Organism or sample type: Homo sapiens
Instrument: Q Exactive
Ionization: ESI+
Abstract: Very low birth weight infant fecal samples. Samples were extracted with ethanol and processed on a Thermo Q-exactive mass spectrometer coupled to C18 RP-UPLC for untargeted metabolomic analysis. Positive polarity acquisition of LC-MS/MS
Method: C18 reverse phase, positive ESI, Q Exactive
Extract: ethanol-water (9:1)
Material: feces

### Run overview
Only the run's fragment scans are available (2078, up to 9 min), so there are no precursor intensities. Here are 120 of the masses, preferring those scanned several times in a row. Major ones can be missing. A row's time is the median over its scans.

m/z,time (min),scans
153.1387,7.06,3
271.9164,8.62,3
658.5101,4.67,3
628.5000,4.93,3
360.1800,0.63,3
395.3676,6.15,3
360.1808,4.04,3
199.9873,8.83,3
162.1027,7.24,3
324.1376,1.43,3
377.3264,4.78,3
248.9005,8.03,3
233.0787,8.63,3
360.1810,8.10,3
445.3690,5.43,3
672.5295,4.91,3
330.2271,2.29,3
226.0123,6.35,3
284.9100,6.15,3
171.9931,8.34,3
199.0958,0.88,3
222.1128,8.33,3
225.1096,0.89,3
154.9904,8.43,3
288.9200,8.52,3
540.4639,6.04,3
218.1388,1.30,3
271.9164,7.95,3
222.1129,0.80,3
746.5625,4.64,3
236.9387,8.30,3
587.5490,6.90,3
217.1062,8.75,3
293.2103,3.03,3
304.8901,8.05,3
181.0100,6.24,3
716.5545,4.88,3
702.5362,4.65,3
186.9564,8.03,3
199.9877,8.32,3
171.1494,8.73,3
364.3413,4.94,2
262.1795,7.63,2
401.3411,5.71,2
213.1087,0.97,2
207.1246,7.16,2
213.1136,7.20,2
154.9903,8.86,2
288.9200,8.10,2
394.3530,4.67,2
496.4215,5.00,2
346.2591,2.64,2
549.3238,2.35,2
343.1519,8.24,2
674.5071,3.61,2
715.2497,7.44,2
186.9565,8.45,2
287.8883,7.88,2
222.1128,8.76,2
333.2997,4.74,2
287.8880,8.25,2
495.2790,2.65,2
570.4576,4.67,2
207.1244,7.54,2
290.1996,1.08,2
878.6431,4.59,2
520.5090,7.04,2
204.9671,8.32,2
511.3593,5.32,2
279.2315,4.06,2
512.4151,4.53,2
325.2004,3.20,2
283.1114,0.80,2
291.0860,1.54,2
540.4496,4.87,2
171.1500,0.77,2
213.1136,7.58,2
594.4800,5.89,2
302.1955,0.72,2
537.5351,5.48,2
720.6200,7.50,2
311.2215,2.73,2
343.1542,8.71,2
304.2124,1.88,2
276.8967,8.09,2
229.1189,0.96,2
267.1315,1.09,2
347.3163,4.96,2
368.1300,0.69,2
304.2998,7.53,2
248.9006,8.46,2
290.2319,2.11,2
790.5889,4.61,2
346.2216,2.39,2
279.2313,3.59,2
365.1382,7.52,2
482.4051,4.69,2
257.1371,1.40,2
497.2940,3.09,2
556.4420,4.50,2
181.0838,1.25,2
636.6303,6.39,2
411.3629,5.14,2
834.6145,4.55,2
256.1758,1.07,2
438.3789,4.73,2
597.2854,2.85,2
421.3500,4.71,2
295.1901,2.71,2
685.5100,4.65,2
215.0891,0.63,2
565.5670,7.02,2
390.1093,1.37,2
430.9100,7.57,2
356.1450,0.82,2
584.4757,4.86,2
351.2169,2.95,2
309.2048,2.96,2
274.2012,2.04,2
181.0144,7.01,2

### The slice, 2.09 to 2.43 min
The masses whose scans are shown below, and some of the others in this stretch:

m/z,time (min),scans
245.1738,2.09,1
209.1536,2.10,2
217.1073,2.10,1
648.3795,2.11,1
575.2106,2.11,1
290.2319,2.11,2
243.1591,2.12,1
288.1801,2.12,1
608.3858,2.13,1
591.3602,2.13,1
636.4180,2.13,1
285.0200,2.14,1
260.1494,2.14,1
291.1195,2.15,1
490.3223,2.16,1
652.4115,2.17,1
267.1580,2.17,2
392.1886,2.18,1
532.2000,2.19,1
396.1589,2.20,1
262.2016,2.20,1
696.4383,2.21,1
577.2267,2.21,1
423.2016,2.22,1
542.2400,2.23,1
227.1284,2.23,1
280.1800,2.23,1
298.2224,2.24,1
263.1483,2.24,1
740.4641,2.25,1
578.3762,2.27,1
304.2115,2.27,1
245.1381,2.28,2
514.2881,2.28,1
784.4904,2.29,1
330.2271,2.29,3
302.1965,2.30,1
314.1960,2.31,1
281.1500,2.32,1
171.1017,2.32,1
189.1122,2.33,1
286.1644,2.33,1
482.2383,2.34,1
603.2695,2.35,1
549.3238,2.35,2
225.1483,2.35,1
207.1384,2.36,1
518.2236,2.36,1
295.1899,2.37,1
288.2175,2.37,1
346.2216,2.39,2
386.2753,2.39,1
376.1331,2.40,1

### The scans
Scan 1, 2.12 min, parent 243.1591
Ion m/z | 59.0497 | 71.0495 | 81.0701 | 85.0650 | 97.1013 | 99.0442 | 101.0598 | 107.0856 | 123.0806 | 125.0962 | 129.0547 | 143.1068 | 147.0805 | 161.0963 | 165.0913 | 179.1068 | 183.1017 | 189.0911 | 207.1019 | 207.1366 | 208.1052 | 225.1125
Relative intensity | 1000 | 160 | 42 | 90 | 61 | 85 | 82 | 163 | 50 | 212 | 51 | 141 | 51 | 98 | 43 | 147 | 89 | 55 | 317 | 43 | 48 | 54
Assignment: Assigned ions: 179.1068 C11H15O2+, 143.1068 C8H15O2+, 125.0962 C8H13O+, 107.0856 C8H11+, 71.0495 C4H7O+, 59.0497 C3H7O+. Composition C13H23O4+; not identified further.

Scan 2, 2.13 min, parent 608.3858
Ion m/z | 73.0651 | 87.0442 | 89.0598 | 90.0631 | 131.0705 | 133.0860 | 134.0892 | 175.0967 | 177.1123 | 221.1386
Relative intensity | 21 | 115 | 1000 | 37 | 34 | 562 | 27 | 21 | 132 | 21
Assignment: Level 3: C26H54O14 | [M+NH4]+ | HO-PEG13-OH or isomer | OCCOCCOCCOCCOCCOCCOCCOCCOCCOCCOCCOCCOCCO

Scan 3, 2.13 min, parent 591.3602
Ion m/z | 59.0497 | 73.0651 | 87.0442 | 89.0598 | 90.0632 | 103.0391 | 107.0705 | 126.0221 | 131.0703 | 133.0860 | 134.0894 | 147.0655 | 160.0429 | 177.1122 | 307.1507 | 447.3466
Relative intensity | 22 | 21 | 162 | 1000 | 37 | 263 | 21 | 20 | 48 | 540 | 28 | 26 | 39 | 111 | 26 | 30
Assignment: Elutes with scan 2, and together they fit one molecule, C26H54O14, as [M+NH4]+ there and [M+H]+ here. Fragment formulas: 133.0860 C6H13O3+, 89.0598 C4H9O2+, 87.0442 C4H7O2+. Tentative: HO-PEG13-OH (C26H54O14, [M+H]+), OCCOCCOCCOCCOCCOCCOCCOCCOCCOCCOCCOCCOCCO, or a close isomer.

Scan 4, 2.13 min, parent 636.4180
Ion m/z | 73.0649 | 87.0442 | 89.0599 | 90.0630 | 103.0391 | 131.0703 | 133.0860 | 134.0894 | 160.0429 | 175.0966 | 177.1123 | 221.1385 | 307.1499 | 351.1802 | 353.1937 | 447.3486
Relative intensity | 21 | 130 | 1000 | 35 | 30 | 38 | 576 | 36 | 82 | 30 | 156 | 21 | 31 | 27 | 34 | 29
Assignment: C28H62NO14+; most likely C28H58O14 as [M+NH4]+. No structure assigned.
Structure candidates for C28H58O14 [M+NH4]+, most likely first: CCOCCOCCOCCOCCOCCOCCOCCOCCOCCOCCOCCOCCOCCO 19%; OCCOCCOCCOCCOCCOCCOCCCCOCCOCCOCCOCCOCCOCCO (in silico) 13%; something else 68%

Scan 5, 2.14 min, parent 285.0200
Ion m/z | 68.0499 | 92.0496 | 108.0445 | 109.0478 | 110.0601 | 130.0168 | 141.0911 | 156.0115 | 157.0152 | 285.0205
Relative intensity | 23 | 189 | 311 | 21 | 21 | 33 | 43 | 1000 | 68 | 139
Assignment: Peaks explained: 156.0115 C6H6NO2S+, 108.0445 C6H6NO+, 92.0496 C6H6N+. [M+H]+ of Sulfachloropyridazine (C10H9ClN4O2S); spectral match. Nc1ccc(S(=O)(=O)Nc2ccc(Cl)nn2)cc1 The spectrum does not separate it from Sulfaclozine (Nc1ccc(S(=O)(=O)Nc2cncc(Cl)n2)cc1).

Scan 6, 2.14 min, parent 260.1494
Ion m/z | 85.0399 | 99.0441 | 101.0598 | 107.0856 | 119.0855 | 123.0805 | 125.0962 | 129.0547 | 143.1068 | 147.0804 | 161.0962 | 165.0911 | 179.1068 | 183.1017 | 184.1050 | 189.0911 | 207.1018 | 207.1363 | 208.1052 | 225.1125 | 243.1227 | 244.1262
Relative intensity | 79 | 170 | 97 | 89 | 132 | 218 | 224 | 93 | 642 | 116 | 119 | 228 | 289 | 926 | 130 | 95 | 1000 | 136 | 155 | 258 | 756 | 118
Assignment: Composition C12H22NO5+; not identified further.

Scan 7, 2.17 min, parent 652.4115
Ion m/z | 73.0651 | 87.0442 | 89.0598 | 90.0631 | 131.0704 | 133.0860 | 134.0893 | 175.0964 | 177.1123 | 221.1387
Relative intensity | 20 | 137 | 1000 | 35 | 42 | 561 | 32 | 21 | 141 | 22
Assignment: Assigned product ions: 133.0860 C6H13O3+, 89.0598 C4H9O2+. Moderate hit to HO-PEG14-OH, OCCOCCOCCOCCOCCOCCOCCOCCOCCOCCOCCOCCOCCOCCO; C28H58O15 as [M+NH4]+. The formula is firmer than the structure.

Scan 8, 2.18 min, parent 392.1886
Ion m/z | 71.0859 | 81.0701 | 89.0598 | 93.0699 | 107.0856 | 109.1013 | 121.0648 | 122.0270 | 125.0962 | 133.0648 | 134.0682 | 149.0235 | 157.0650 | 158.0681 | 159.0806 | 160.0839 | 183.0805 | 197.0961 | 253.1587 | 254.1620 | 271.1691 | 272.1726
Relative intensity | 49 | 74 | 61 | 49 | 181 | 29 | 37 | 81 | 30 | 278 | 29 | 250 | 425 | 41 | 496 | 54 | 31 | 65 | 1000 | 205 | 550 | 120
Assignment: Composition C21H30NO4S+; not identified further.

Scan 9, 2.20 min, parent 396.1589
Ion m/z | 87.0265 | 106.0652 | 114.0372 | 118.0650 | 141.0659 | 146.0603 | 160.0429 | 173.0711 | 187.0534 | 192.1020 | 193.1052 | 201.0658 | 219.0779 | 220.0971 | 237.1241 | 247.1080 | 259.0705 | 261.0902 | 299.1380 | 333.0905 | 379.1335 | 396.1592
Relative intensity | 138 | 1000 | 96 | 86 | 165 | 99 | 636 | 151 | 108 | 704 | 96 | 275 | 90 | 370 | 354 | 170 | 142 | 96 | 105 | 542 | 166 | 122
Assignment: C18H26N3O5S+; most likely C18H25N3O5S as [M+H]+. No structure assigned.
Structure candidates for C18H25N3O5S [M+H]+, most likely first: CCOC(=O)C(NC(=O)C(N)c1ccccc1)C1NC(C(=O)O)C(C)(C)S1 (in silico) 22%; something else 78%

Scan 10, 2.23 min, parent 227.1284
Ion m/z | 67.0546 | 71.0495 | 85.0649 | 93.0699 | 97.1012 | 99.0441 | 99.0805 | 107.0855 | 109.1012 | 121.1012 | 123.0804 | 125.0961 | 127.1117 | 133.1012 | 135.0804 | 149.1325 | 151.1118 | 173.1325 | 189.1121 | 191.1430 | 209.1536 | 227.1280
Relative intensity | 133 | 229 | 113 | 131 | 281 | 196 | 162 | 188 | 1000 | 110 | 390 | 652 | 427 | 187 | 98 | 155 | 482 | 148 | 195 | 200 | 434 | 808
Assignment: Composition C12H19O4+; not identified further. May be an in-source fragment.

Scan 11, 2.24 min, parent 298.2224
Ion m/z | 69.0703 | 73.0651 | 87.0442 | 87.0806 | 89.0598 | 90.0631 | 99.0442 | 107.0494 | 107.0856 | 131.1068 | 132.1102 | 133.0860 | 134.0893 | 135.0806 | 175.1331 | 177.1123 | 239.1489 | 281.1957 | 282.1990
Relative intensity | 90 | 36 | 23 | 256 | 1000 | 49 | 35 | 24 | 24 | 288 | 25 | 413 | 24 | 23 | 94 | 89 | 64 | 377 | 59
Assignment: C13H32NO6+; most likely C13H28O6 as [M+NH4]+. No structure assigned.

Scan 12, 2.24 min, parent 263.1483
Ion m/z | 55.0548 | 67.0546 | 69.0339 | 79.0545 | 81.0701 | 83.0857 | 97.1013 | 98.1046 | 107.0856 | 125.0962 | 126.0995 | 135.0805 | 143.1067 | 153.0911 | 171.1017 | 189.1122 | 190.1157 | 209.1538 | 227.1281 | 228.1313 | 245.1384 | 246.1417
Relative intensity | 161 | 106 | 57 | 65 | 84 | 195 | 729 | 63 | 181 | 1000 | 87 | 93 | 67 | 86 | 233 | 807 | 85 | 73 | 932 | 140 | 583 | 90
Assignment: Neutral losses: H4O2 (two waters) to 227.1281, C3H6O2 (methyl acetate or propionic acid) to 189.1122. Tentative: MG 9:1;O2 (C12H22O6, [M+H]+).

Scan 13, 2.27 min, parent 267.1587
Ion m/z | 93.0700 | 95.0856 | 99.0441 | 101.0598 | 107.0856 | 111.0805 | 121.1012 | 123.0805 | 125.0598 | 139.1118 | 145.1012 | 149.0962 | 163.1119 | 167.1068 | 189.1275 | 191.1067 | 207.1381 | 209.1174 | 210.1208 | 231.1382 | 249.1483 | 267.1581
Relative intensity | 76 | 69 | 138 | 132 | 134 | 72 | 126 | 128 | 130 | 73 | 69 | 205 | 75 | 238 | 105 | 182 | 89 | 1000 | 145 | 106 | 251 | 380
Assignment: Composition C15H23O4+; not identified further.

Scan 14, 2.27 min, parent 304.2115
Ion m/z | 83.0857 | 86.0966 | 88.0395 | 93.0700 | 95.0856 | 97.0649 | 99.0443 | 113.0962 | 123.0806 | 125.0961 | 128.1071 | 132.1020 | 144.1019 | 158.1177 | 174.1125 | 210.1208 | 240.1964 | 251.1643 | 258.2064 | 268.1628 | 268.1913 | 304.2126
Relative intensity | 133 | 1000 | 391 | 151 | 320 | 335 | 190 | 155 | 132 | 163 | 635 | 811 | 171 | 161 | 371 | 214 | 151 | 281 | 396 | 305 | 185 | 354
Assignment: Assigned ions: 258.2064 C14H28NO3+, 132.1020 C6H14NO2+, 128.1071 C7H14NO+, 86.0966 C5H12N+. C15H30NO5+; most likely C15H29NO5 as [M+H]+. No structure assigned.

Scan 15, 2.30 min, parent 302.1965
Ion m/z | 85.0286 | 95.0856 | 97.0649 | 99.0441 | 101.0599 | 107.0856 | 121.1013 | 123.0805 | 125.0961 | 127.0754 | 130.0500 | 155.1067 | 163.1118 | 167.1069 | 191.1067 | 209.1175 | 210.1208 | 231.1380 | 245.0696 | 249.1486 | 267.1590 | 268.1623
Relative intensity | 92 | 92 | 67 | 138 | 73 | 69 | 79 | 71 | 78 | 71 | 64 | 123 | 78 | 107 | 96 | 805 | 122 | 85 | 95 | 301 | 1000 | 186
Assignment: C15H28NO5+; most likely C15H24O5 as [M+NH4]+. No structure assigned.

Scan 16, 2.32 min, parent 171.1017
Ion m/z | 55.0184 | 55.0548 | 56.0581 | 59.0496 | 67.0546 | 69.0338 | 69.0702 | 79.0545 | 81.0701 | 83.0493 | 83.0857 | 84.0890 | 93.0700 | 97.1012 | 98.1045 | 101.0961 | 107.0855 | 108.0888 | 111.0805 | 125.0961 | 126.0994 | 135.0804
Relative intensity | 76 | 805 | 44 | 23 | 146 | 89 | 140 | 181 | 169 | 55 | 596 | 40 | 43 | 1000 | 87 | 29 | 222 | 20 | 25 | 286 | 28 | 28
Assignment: Composition C9H15O3+; not identified further.

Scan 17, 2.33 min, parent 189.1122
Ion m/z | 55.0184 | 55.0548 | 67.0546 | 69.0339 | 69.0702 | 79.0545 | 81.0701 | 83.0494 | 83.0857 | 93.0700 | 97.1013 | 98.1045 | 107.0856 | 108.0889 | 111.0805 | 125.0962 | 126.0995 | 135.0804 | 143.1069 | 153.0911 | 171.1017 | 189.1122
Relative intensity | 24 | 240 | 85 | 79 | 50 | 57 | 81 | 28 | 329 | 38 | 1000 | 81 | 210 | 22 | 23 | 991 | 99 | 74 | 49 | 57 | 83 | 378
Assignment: C9H17O4+; most likely C9H16O4 as [M+H]+. No structure assigned.
Structure candidates for C9H16O4 [M+H]+, most likely first: Azelaic acid, O=C(O)CCCCCCCC(=O)O 26%; 3-ethylheptanedioic acid, CCC(CCCC(=O)O)CC(=O)O 3%; 3,4-dimethylheptanedioic acid, CC(CCC(=O)O)C(C)CC(=O)O 3%; something else 68%

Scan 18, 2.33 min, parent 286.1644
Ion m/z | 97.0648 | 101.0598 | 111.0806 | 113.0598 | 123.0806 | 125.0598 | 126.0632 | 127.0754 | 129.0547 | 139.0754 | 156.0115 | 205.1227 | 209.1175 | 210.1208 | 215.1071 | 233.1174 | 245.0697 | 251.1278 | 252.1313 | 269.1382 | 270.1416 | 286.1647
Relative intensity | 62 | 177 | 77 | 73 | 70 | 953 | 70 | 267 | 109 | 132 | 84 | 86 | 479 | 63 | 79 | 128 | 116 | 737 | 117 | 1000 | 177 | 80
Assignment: C14H24NO5+; most likely C14H20O5 as [M+NH4]+. No structure assigned.
Structure candidates for C14H20O5 [M+NH4]+, most likely first: CC1(C2CCC(C3(C)CCC(=O)O3)O2)CCC(=O)O1 47%; something else 53%

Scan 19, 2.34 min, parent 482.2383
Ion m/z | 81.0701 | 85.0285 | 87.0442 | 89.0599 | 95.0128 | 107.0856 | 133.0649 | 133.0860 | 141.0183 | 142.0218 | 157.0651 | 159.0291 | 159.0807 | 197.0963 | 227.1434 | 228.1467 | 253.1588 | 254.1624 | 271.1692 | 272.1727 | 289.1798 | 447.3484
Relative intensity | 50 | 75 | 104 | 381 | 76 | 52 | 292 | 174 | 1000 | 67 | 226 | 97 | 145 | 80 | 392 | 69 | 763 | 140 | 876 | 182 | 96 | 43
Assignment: 16-Glucuronide-estriol, CC12CCC3c4ccc(O)cc4CCC3C1CC(OC1OC(C(=O)O)C(O)C(O)C1O)C2O or a close isomer (C24H32O9, [M+NH4]+). Likely class: Steroids and steroid derivatives.
Structure candidates for C24H32O9 [M+NH4]+, most likely first: 16-Glucuronide-estriol, CC12CCC3c4ccc(O)cc4CCC3C1CC(OC1OC(C(=O)O)C(O)C(O)C1O)C2O 28%; 16alpha,17alpha-estriol 17-O-(beta-glucuronate), CC12CCC3c4ccc(O)cc4CCC3C1CC(O)C2OC1OC(C(=O)O)C(O)C(O)C1O 22%; estriol 3-glucuronide, CC12CCC3c4ccc(OC5OC(C(=O)O)C(O)C(O)C5O)cc4CCC3C1CC(O)C2O 17%; CC12CCC3c4ccc(O)cc4CCC3C1CCC2(O)OC1OC(C(=O)O)C(O)C(O)C1O 5%; something else 28%

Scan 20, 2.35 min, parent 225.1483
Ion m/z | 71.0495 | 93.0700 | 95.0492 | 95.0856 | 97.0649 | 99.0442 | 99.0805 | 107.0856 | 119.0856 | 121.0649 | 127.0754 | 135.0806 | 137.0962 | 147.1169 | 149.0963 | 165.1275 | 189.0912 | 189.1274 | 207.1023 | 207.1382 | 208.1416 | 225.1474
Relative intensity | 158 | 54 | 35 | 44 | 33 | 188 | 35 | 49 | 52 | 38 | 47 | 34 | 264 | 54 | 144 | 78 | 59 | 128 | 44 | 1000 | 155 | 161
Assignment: Composition C13H21O3+; not identified further.

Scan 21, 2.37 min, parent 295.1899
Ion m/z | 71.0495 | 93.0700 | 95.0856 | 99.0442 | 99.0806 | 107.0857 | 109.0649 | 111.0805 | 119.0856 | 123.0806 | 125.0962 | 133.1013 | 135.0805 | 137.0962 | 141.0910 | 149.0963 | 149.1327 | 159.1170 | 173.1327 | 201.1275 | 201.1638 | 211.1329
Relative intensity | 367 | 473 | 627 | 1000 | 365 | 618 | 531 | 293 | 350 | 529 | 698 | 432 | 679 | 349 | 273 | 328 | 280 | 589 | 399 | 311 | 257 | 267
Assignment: Peaks explained: 135.0805 C9H11O+, 125.0962 C8H13O+, 99.0442 C5H7O2+, 95.0856 C7H11+. C17H27O4+; most likely C17H26O4 as [M+H]+. No structure assigned.

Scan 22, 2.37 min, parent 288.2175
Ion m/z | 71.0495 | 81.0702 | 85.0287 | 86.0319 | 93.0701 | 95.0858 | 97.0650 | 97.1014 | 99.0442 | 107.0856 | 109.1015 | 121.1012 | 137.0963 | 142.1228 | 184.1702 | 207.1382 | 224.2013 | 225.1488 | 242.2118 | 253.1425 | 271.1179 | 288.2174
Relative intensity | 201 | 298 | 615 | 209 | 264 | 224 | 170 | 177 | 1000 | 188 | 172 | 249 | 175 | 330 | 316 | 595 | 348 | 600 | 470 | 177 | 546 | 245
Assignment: Composition C15H30NO4+; not identified further.

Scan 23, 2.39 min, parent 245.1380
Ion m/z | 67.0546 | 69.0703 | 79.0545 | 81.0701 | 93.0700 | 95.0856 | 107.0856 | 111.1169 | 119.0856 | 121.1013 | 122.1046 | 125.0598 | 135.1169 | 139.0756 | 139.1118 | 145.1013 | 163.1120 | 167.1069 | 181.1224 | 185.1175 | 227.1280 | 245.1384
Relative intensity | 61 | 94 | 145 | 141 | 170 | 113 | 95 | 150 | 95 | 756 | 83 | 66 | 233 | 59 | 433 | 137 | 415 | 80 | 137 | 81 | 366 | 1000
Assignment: Fragments: 227.1280 C12H19O4+, 163.1120 C11H15O+, 139.1118 C9H15O+, 135.1169 C10H15+, 121.1013 C9H13+, 93.0700 C7H9+. C12H21O5+; most likely C12H20O5 as [M+H]+. No structure assigned.
Structure candidates for C12H20O5 [M+H]+, most likely first: Pandangolide 1a, CC1CCCCCC(O)C(=O)C(O)CC(=O)O1 9%; 6-[5-(carboxymethyl)oxolan-2-yl]hexanoic acid, O=C(O)CCCCCC1CCC(CC(=O)O)O1 5%; O=C(O)CCCCCCCC1OC(=O)CC1O 3%; something else 83%

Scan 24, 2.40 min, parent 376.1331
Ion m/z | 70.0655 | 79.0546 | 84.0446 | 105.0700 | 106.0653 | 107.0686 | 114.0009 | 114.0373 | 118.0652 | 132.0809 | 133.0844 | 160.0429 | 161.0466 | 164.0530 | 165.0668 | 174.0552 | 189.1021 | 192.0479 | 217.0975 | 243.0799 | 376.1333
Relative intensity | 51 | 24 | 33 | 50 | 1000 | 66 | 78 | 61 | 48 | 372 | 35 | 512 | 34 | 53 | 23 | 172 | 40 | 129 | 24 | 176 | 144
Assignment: C18H22N3O4S+; most likely C18H21N3O4S as [M+H]+. No structure assigned.

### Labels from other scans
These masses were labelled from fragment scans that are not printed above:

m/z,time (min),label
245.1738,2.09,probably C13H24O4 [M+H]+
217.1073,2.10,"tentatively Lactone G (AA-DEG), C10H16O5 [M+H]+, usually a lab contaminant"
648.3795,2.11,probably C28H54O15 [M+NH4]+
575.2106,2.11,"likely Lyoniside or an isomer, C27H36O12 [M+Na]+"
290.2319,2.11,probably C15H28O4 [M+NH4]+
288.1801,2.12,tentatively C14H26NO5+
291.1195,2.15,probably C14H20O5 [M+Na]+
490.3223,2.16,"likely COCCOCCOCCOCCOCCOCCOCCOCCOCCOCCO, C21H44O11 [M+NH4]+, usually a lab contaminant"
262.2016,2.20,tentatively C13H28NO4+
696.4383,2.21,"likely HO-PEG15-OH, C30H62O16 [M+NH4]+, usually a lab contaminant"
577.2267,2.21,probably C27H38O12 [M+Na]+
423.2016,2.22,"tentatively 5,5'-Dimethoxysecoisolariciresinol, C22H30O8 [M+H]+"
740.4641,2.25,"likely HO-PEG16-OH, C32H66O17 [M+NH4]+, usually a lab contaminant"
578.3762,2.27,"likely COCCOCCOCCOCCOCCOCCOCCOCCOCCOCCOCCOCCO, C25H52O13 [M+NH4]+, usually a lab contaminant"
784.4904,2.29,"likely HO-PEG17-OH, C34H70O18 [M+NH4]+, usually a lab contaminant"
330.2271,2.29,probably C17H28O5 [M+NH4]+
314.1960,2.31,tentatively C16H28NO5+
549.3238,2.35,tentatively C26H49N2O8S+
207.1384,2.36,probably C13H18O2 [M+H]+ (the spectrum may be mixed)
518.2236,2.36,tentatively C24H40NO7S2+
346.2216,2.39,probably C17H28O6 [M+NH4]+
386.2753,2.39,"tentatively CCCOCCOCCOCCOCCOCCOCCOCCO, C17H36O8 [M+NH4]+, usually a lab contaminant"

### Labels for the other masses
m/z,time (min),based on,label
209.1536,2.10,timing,probably [M+H-2H2O]+ of the molecule that gives 245.1738 (C13H24O4)
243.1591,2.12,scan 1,C13H23O4+
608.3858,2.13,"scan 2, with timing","probably [M+NH4]+ of the molecule that gives 591.3602 (tentatively HO-PEG13-OH or an isomer), usually a lab contaminant"
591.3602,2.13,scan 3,"tentatively HO-PEG13-OH or an isomer, C26H54O14 [M+H]+, usually a lab contaminant"
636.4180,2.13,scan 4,"probably C28H58O14 [M+NH4]+, in a PEG-type series, so probably a contaminant"
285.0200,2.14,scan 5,"putatively Sulfachloropyridazine or an isomer, C10H9ClN4O2S [M+H]+, often an added standard"
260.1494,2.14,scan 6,C12H22NO5+
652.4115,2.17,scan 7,"tentatively HO-PEG14-OH or an isomer, C28H58O15 [M+NH4]+, usually a lab contaminant"
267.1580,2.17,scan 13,C15H23O4+
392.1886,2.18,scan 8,C21H30NO4S+
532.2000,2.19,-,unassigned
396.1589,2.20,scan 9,probably C18H25N3O5S [M+H]+
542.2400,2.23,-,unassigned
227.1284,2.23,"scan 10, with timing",probably [M+H-2H2O]+ of the molecule that gives 263.1483 (tentatively MG 9:1;O2 or an isomer)
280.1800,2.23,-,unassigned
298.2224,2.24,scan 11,probably C13H28O6 [M+NH4]+
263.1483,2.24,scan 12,"tentatively MG 9:1;O2 or an isomer, C12H22O6 [M+H]+"
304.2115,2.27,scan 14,probably C15H29NO5 [M+H]+
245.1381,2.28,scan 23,probably C12H20O5 [M+H]+
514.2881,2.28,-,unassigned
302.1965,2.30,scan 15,probably C15H24O5 [M+NH4]+
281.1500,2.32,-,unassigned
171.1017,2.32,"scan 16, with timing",probably [M+H-H2O]+ of the molecule that gives 189.1122 (C9H16O4)
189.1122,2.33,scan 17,probably C9H16O4 [M+H]+
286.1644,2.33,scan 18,probably C14H20O5 [M+NH4]+
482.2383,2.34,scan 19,"16-Glucuronide-estriol or an isomer, C24H32O9 [M+NH4]+"
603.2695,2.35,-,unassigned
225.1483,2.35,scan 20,C13H21O3+
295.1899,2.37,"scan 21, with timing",probably [M+H-H2O]+ of the molecule that gives 330.2271 (C17H28O5)
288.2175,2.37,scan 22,C15H30NO4+
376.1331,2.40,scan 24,probably C18H21N3O4S [M+H]+

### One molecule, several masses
- At 2.09 min, 2 masses probably come from one molecule, C13H24O4: 245.1738 [M+H]+ and 209.1536 [M+H-2H2O]+.
- At 2.13 min, 2 masses probably come from one molecule, tentatively HO-PEG13-OH or an isomer (C26H54O14), usually a lab contaminant: 591.3602 [M+H]+ and 608.3858 [M+NH4]+.
- At 2.24 min, 2 masses probably come from one molecule, tentatively MG 9:1;O2 or an isomer (C12H22O6): 263.1483 [M+H]+ and 227.1284 [M+H-2H2O]+.
- At 2.29 min, 2 masses probably come from one molecule, C17H28O5: 330.2271 [M+NH4]+ and 295.1899 [M+H-H2O]+.
- At 2.33 min, 2 masses probably come from one molecule, C9H16O4: 189.1122 [M+H]+ and 171.1017 [M+H-H2O]+.